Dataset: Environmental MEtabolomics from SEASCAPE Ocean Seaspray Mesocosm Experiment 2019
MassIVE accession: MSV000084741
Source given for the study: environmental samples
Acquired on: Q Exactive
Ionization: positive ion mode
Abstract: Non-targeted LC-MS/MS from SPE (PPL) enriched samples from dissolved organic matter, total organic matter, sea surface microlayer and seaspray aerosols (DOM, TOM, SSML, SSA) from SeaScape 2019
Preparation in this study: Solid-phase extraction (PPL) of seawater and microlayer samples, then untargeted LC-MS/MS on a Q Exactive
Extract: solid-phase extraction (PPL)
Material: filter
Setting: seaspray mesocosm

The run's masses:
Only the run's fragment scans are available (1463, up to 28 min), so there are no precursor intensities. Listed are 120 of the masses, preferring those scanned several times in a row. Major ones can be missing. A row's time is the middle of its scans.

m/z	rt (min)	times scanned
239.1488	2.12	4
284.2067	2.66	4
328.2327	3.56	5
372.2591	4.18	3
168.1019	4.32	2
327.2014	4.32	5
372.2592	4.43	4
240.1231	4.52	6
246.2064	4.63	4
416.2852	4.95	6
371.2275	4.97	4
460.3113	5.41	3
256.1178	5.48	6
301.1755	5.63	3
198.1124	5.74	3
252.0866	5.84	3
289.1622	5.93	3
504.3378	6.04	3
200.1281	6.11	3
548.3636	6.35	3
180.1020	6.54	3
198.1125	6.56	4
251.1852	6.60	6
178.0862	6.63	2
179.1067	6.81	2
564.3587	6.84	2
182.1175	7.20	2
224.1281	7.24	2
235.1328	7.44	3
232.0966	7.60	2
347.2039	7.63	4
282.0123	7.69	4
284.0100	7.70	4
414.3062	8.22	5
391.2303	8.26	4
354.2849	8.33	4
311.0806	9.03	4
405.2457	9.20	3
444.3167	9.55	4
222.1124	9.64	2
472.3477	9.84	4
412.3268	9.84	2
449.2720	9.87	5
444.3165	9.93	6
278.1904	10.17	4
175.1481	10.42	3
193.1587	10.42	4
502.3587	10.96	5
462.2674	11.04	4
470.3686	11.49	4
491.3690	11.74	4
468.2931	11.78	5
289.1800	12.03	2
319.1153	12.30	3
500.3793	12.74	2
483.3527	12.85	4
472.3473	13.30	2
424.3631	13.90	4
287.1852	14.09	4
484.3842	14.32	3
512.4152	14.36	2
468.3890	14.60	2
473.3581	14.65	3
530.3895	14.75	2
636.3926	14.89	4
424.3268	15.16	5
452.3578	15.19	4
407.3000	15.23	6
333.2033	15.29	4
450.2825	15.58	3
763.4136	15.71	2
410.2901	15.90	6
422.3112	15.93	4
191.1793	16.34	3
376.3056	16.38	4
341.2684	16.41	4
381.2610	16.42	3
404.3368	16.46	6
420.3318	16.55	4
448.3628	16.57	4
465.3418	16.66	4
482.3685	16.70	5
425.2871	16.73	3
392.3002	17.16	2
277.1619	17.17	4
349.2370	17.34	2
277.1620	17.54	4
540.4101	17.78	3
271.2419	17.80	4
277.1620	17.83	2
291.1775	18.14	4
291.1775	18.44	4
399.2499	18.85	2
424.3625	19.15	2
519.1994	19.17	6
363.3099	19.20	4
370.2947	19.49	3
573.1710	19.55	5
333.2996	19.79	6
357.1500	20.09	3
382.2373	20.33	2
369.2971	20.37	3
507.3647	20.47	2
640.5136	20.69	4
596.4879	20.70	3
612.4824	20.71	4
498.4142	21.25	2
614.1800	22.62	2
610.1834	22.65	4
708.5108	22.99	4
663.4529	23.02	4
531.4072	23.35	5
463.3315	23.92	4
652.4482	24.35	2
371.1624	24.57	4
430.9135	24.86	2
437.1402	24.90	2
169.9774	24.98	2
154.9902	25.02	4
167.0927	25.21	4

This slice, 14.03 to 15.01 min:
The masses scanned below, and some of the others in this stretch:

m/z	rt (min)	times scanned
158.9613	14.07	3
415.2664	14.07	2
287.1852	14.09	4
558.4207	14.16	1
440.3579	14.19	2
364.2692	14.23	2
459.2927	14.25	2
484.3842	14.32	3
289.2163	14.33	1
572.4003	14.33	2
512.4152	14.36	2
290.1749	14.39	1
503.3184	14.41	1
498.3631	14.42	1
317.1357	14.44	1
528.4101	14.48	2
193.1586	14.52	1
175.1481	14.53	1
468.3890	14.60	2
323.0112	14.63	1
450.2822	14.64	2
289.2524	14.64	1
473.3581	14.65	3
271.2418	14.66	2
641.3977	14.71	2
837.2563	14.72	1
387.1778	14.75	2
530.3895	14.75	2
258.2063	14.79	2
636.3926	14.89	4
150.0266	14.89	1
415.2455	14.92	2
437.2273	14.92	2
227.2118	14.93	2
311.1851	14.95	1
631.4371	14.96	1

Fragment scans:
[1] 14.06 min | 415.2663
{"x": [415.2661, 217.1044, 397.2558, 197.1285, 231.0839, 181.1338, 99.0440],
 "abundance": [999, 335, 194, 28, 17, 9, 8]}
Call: Ion C20H40NaO7+, likely [M+Na]+ of C20H40O7; structure open. Estimated probability 0.78.
Peaks:
  217.1044 C8H18NaO5+
  231.0839 C8H16NaO6+
  397.2558 C20H38NaO6+ loss of H2O
  415.2661 C20H40NaO7+ precursor

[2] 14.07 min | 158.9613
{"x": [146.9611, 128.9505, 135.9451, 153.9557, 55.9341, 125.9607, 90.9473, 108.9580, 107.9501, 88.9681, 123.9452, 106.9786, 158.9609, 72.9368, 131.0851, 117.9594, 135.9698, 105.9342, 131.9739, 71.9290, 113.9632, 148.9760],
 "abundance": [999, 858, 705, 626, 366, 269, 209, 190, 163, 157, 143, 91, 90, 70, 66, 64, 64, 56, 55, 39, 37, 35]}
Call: Reads as inorganic or metal-containing ion. Estimated probability 0.80.

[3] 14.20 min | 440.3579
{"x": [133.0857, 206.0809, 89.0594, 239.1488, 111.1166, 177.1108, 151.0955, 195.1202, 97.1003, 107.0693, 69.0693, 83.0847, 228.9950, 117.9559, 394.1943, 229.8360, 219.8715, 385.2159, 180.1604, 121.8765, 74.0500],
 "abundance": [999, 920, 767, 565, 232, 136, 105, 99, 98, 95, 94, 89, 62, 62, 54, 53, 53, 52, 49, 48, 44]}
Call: Ion C22H50NO7+, likely [M+NH4]+ of C22H46O7; structure open. Estimated probability 0.91.
Chance of each structure for C22H46O7 [M+NH4]+:
  OCCCCCCCCCCCCOCCOCCOCCOCCOCCO (0.21)
  CCCCCCCCCCC(O)COCCOCCOCCOCCOCCO (0.05)
  other (0.74)
Peaks:
  69.0693 C5H9+
  83.0847 C6H11+
  89.0594 C4H9O2+
  97.1003 C7H13+
  107.0693 C4H11O3+
  111.1166 C8H15+
  133.0857 C6H13O3+
  151.0955 C6H15O4+
  239.1488 C10H23O6+

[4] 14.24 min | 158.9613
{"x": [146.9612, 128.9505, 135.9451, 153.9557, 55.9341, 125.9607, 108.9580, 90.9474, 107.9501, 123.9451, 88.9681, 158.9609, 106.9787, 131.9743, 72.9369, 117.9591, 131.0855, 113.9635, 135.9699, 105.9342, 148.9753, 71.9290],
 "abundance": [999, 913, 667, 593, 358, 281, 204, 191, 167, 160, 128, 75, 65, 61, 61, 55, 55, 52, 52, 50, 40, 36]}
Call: Reads as inorganic or metal-containing ion. Estimated probability 0.80.

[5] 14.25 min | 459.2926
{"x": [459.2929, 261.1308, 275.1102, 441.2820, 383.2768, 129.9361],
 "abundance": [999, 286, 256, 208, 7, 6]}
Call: Ion formula probably C22H44NaO8+. Estimated probability 0.89.
Peaks:
  261.1308 C10H22NaO6+
  275.1102 C10H20NaO7+
  441.2820 C22H42NaO7+ loss of H2O
  459.2929 C22H44NaO8+ precursor

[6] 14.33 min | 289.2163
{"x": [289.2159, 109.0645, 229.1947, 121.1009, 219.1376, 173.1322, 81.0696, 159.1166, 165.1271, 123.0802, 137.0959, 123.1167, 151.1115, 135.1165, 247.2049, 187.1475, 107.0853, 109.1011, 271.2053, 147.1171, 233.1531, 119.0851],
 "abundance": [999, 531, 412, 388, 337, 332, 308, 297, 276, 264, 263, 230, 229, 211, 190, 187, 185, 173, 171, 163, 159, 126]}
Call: The ion is C19H29O2+. Estimated probability 0.99.
Peaks:
  81.0696 C6H9+
  107.0853 C8H11+
  109.0645 C7H9O+
  109.1011 C8H13+
  119.0851 C9H11+
  121.1009 C9H13+
  123.0802 C8H11O+
  123.1167 C9H15+
  135.1165 C10H15+
  137.0959 C9H13O+
  147.1171 C11H15+
  151.1115 C10H15O+
  159.1166 C12H15+
  165.1271 C11H17O+
  173.1322 C13H17+
  187.1475 C14H19+
  219.1376 C14H19O2+ loss of C5H10
  229.1947 C17H25+ loss of C2H4O2
  233.1531 C15H21O2+ loss of C4H8
  247.2049 C17H27O+ loss of C2H2O
  271.2053 C19H27O+ loss of H2O
  289.2159 C19H29O2+ precursor

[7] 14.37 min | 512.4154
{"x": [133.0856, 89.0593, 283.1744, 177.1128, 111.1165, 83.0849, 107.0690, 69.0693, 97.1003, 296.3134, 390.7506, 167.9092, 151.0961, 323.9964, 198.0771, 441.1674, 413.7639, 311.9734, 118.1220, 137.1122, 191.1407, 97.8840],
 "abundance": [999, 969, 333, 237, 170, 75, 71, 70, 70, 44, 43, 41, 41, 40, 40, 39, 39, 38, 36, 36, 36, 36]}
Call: Ion C26H58NO8+, likely [M+NH4]+ of C26H54O8; structure open. Estimated probability 0.79.
Chance of each structure for C26H54O8 [M+NH4]+:
  CCCCCCCCCCCCC(O)COCCOCCOCCOCCOCCOCCO (0.05)
  Dodecylheptaglycol, CCCCCCCCCCCCOCCOCCOCCOCCOCCOCCOCCO (0.05)
  other (0.90)
Peaks:
  69.0693 C5H9+
  83.0849 C6H11+
  89.0593 C4H9O2+
  97.1003 C7H13+
  111.1165 C8H15+
  133.0856 C6H13O3+
  151.0961 C6H15O4+
  177.1128 C8H17O4+
  283.1744 C12H27O7+

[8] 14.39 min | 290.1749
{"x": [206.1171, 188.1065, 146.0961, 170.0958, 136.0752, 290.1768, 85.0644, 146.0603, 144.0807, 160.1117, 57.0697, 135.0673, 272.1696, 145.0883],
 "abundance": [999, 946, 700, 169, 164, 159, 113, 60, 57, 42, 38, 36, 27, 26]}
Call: The ion is C17H24NO3+. Estimated probability 0.96.
Peaks:
  85.0644 C5H9O+
  136.0752 C8H10NO+
  144.0807 C10H10N+
  146.0603 C9H8NO+
  146.0961 C10H12N+
  160.1117 C11H14N+
  170.0958 C12H12N+
  188.1065 C12H14NO+
  206.1171 C12H16NO2+ loss of C5H8O
  290.1768 C17H24NO3+ precursor

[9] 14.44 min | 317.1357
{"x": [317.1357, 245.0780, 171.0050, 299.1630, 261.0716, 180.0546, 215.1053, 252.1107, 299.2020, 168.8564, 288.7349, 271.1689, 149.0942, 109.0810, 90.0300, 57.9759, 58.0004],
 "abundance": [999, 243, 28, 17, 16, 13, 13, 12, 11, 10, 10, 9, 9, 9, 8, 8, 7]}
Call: Ion C16H22NaO5+, likely [M+Na]+ of C16H22O5; structure open. Estimated probability 0.94.
Peaks:
  245.0780 C12H14NaO4+ loss of C4H8O
  317.1357 C16H22NaO5+ precursor

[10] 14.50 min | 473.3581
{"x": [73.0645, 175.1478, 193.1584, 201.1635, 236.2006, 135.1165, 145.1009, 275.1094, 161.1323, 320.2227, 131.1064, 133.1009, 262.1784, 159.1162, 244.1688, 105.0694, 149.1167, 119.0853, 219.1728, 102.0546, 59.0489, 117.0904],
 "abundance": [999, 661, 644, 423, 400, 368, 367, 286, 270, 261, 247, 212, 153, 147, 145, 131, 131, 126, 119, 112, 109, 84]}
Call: Tentative formulas, best first: C25H49N2O6+ 0.63. Assuming C25H49N2O6+: peaks explained: 244.1688 C16H22NO+, 236.2006 C15H26NO+, 201.1635 C15H21+, 193.1584 C13H21O+, 175.1478 C13H19+, 161.1323 C12H17+, 159.1162 C12H15+, 149.1167 C7H17O3+, 145.1009 C11H13+, 135.1165 C10H15+, 133.1009 C10H13+, 131.1064 C7H15O2+, 119.0853 C9H11+, 117.0904 C6H13O2+, 105.0694 C8H9+, 102.0546 C4H8NO2+, 73.0645 C4H9O+, 59.0489 C3H7O+.

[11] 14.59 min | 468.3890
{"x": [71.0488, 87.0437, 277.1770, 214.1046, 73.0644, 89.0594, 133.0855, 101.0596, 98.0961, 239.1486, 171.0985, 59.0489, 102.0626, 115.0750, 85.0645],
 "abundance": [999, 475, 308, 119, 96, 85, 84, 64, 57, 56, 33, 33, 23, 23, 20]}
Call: Ion formula probably C24H54NO7+. Estimated probability 0.50.
Peaks:
  71.0488 C4H7O+
  73.0644 C4H9O+
  87.0437 C4H7O2+
  101.0596 C5H9O2+
  239.1486 C10H23O6+

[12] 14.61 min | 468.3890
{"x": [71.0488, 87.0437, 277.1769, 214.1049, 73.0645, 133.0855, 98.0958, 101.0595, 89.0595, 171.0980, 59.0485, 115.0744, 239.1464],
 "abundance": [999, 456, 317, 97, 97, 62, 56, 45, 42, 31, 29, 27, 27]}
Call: Ion formula probably C24H54NO7+. Estimated probability 0.50.
Peaks:
  71.0488 C4H7O+
  73.0645 C4H9O+
  87.0437 C4H7O2+
  101.0595 C5H9O2+

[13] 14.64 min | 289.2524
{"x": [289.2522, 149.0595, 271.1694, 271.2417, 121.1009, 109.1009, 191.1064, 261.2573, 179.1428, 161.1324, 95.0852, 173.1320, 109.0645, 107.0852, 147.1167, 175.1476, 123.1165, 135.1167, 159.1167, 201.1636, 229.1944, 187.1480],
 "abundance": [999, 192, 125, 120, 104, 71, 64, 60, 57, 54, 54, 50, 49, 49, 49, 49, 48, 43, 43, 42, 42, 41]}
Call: The ion is C20H33O+. Estimated probability 0.99.
Peaks:
  95.0852 C7H11+
  107.0852 C8H11+
  109.0645 C7H9O+
  109.1009 C8H13+
  121.1009 C9H13+
  123.1165 C9H15+
  135.1167 C10H15+
  147.1167 C11H15+
  159.1167 C12H15+
  161.1324 C12H17+
  173.1320 C13H17+
  175.1476 C13H19+
  179.1428 C12H19O+
  187.1480 C14H19+
  201.1636 C15H21+ loss of C5H12O
  229.1944 C17H25+ loss of C3H8O
  261.2573 C19H33+ loss of CO
  271.2417 C20H31+ loss of H2O
  289.2522 C20H33O+ precursor

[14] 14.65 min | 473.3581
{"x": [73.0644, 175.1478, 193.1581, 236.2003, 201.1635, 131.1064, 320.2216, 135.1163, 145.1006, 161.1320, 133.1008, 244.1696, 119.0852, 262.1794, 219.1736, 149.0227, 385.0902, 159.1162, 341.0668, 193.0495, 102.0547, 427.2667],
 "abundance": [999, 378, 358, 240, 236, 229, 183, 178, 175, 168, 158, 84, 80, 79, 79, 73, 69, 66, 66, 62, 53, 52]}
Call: Tentative formulas, best first: C25H49N2O6+ 0.68. Assuming C25H49N2O6+: fragment formulas: 244.1696 C16H22NO+, 236.2003 C15H26NO+, 219.1736 C15H23O+, 201.1635 C15H21+, 193.1581 C13H21O+, 193.0495 C10H9O4+, 175.1478 C13H19+, 161.1320 C12H17+, 159.1162 C12H15+, 149.0227 C8H5O3+, 145.1006 C11H13+, 135.1163 C10H15+, 133.1008 C10H13+, 131.1064 C7H15O2+, 119.0852 C9H11+, 102.0547 C4H8NO2+, 73.0644 C4H9O+.

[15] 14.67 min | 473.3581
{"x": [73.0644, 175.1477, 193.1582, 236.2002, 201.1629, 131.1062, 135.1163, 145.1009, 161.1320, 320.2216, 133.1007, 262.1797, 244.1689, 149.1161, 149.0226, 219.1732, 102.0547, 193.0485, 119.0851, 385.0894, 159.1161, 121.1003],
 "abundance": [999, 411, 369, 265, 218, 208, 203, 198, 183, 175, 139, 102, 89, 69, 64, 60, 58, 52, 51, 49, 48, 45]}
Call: Tentative formulas, best first: C25H49N2O6+ 0.56. Assuming C25H49N2O6+: assigned product ions: 244.1689 C16H22NO+, 236.2002 C15H26NO+, 219.1732 C15H23O+, 201.1629 C15H21+, 193.1582 C13H21O+, 193.0485 C10H9O4+, 175.1477 C13H19+, 161.1320 C12H17+, 159.1161 C12H15+, 149.1161 C7H17O3+, 149.0226 C8H5O3+, 145.1009 C11H13+, 135.1163 C10H15+, 133.1007 C10H13+, 131.1062 C7H15O2+, 121.1003 C9H13+, 119.0851 C9H11+, 102.0547 C4H8NO2+, 73.0644 C4H9O+.

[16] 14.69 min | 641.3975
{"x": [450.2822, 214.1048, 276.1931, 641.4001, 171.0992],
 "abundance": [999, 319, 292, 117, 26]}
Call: Tentative formulas, best first: C31H58N2NaO10+ 0.60. The first would be C31H58N2O10 as [M+Na]+. Assuming C31H58N2NaO10+: fragment formulas: 450.2822 C23H41NNaO6+, 276.1931 C15H27NNaO2+, 214.1048 C8H17NNaO4+.

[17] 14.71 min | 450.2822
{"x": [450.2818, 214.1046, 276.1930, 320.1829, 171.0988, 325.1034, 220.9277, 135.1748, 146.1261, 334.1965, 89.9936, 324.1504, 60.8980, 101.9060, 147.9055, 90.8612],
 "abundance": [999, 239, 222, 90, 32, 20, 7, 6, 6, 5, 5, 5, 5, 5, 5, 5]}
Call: Ion C23H41NNaO6+, likely [M+Na]+ of C23H41NO6; structure open. Estimated probability 0.82.
Peaks:
  171.0988 C7H16NaO3+
  214.1046 C8H17NNaO4+
  276.1930 C15H27NNaO2+
  320.1829 C16H27NNaO4+
  450.2818 C23H41NNaO6+ precursor

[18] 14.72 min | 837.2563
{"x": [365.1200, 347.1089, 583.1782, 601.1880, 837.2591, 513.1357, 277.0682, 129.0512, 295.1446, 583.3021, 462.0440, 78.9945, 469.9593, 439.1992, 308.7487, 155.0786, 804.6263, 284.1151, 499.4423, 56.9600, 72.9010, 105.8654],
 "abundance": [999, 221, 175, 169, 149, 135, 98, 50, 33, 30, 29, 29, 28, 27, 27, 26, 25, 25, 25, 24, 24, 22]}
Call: Ion C40H46NaO18+, likely [M+Na]+ of C40H46O18; structure open. Estimated probability 0.96.
Chance of each structure for C40H46O18 [M+Na]+:
  O=C(OCCOCCO)c1ccccc1C(=O)OCCOCCOC(=O)c1ccccc1C(=O)OCCOCCOC(=O)c1ccccc1C(=O)OCCOCCO (in silico) (0.14)
  COCC(O)COC(=O)c1ccccc1C(=O)OCCOCCOC(=O)c1ccccc1C(=O)OCCOCCOC(=O)c1ccccc1C(=O)OCC(O)COC (in silico) (0.04)
  other (0.82)
Peaks:
  129.0512 C4H10NaO3+
  277.0682 C12H14NaO6+
  347.1089 C16H20NaO7+
  365.1200 C16H22NaO8+
  513.1357 C24H26NaO11+
  601.1880 C28H34NaO13+
  837.2591 C40H46NaO18+ precursor

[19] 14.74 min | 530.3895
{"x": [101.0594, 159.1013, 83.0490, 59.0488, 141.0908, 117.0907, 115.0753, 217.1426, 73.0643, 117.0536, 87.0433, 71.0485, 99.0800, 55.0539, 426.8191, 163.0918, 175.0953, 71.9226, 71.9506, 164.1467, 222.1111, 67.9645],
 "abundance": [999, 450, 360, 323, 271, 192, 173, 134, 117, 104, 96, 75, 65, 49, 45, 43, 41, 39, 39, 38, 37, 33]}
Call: Ion C25H56NO10+, likely [M+NH4]+ of C25H52O10; structure open. Estimated probability 0.82.
Peaks:
  55.0539 C4H7+
  59.0488 C3H7O+
  71.0485 C4H7O+
  73.0643 C4H9O+
  83.0490 C5H7O+
  87.0433 C4H7O2+
  99.0800 C6H11O+
  101.0594 C5H9O2+
  115.0753 C6H11O2+
  117.0536 C5H9O3+
  117.0907 C6H13O2+
  141.0908 C8H13O2+
  159.1013 C8H15O3+
  175.0953 C8H15O4+
  217.1426 C11H21O4+

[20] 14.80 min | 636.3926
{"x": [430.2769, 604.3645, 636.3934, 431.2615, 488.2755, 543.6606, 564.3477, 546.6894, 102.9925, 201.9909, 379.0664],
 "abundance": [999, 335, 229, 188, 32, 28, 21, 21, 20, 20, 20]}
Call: Mass differences fit CH4O to 604.3645.

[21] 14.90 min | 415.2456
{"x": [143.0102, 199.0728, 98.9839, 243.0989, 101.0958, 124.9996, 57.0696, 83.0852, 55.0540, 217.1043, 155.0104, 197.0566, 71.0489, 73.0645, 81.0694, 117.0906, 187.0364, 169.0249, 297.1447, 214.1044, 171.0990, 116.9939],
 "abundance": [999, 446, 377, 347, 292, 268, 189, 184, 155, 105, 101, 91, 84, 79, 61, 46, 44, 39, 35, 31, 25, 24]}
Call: Ion C18H40O8P+, likely [M+H]+ of C18H39O8P; structure open. Estimated probability 0.99.
Peaks:
  55.0540 C4H7+
  57.0696 C4H9+
  71.0489 C4H7O+
  73.0645 C4H9O+
  81.0694 C6H9+
  83.0852 C6H11+
  98.9839 H4O4P+
  101.0958 C6H13O+
  117.0906 C6H13O2+
  124.9996 C2H6O4P+
  143.0102 C2H8O5P+
  155.0104 C3H8O5P+
  187.0364 C4H12O6P+
  197.0566 C6H14O5P+
  199.0728 C6H16O5P+
  243.0989 C8H20O6P+

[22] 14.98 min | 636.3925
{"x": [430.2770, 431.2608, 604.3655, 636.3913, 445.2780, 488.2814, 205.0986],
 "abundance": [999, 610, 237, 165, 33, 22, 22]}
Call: Mass differences fit CH4O to 604.3655. Tentative formulas, best first: C29H59NNaO12+ 0.28.

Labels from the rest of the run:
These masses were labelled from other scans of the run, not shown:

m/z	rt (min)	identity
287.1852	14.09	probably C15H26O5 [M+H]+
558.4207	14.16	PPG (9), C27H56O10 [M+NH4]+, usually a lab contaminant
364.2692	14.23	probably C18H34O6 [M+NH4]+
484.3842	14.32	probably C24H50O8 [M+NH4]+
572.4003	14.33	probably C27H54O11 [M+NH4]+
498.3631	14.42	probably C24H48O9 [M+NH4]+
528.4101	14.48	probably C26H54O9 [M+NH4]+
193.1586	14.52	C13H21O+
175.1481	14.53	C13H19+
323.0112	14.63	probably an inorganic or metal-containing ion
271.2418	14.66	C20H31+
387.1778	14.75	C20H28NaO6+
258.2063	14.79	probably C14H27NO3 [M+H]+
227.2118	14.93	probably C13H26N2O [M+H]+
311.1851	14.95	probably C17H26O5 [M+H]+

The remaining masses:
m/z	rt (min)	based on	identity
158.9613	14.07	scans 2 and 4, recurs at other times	probably an inorganic or metal-containing ion (perhaps background, or a peak's tail)
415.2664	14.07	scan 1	probably C20H40O7 [M+Na]+
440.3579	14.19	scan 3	probably C22H46O7 [M+NH4]+
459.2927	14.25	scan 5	tentatively C22H44NaO8+
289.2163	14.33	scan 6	C19H29O2+
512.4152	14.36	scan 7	probably C26H54O8 [M+NH4]+
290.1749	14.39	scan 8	C17H24NO3+
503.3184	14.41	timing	probably [M+Na]+ of the molecule that gives 498.3631 (C24H48O9)
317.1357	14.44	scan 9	probably C16H22O5 [M+Na]+
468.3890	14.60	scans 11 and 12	tentatively C24H54NO7+
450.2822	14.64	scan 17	probably C23H41NO6 [M+Na]+
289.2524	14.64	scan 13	C20H33O+
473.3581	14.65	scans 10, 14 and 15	unknown
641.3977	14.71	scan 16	unknown
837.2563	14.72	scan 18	probably C40H46O18 [M+Na]+
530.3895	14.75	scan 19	probably C25H52O10 [M+NH4]+
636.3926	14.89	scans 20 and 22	unknown
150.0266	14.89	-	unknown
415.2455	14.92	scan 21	probably C18H39O8P [M+H]+
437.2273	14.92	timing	probably [M+Na]+ of the molecule that gives 415.2455 (C18H39O8P)
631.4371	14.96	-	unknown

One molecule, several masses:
- At 14.42 min, 2 masses probably come from one molecule, C24H48O9: 498.3631 [M+NH4]+ and 503.3184 [M+Na]+.
- At 14.92 min, 2 masses probably come from one molecule, C18H39O8P: 415.2455 [M+H]+ and 437.2273 [M+Na]+.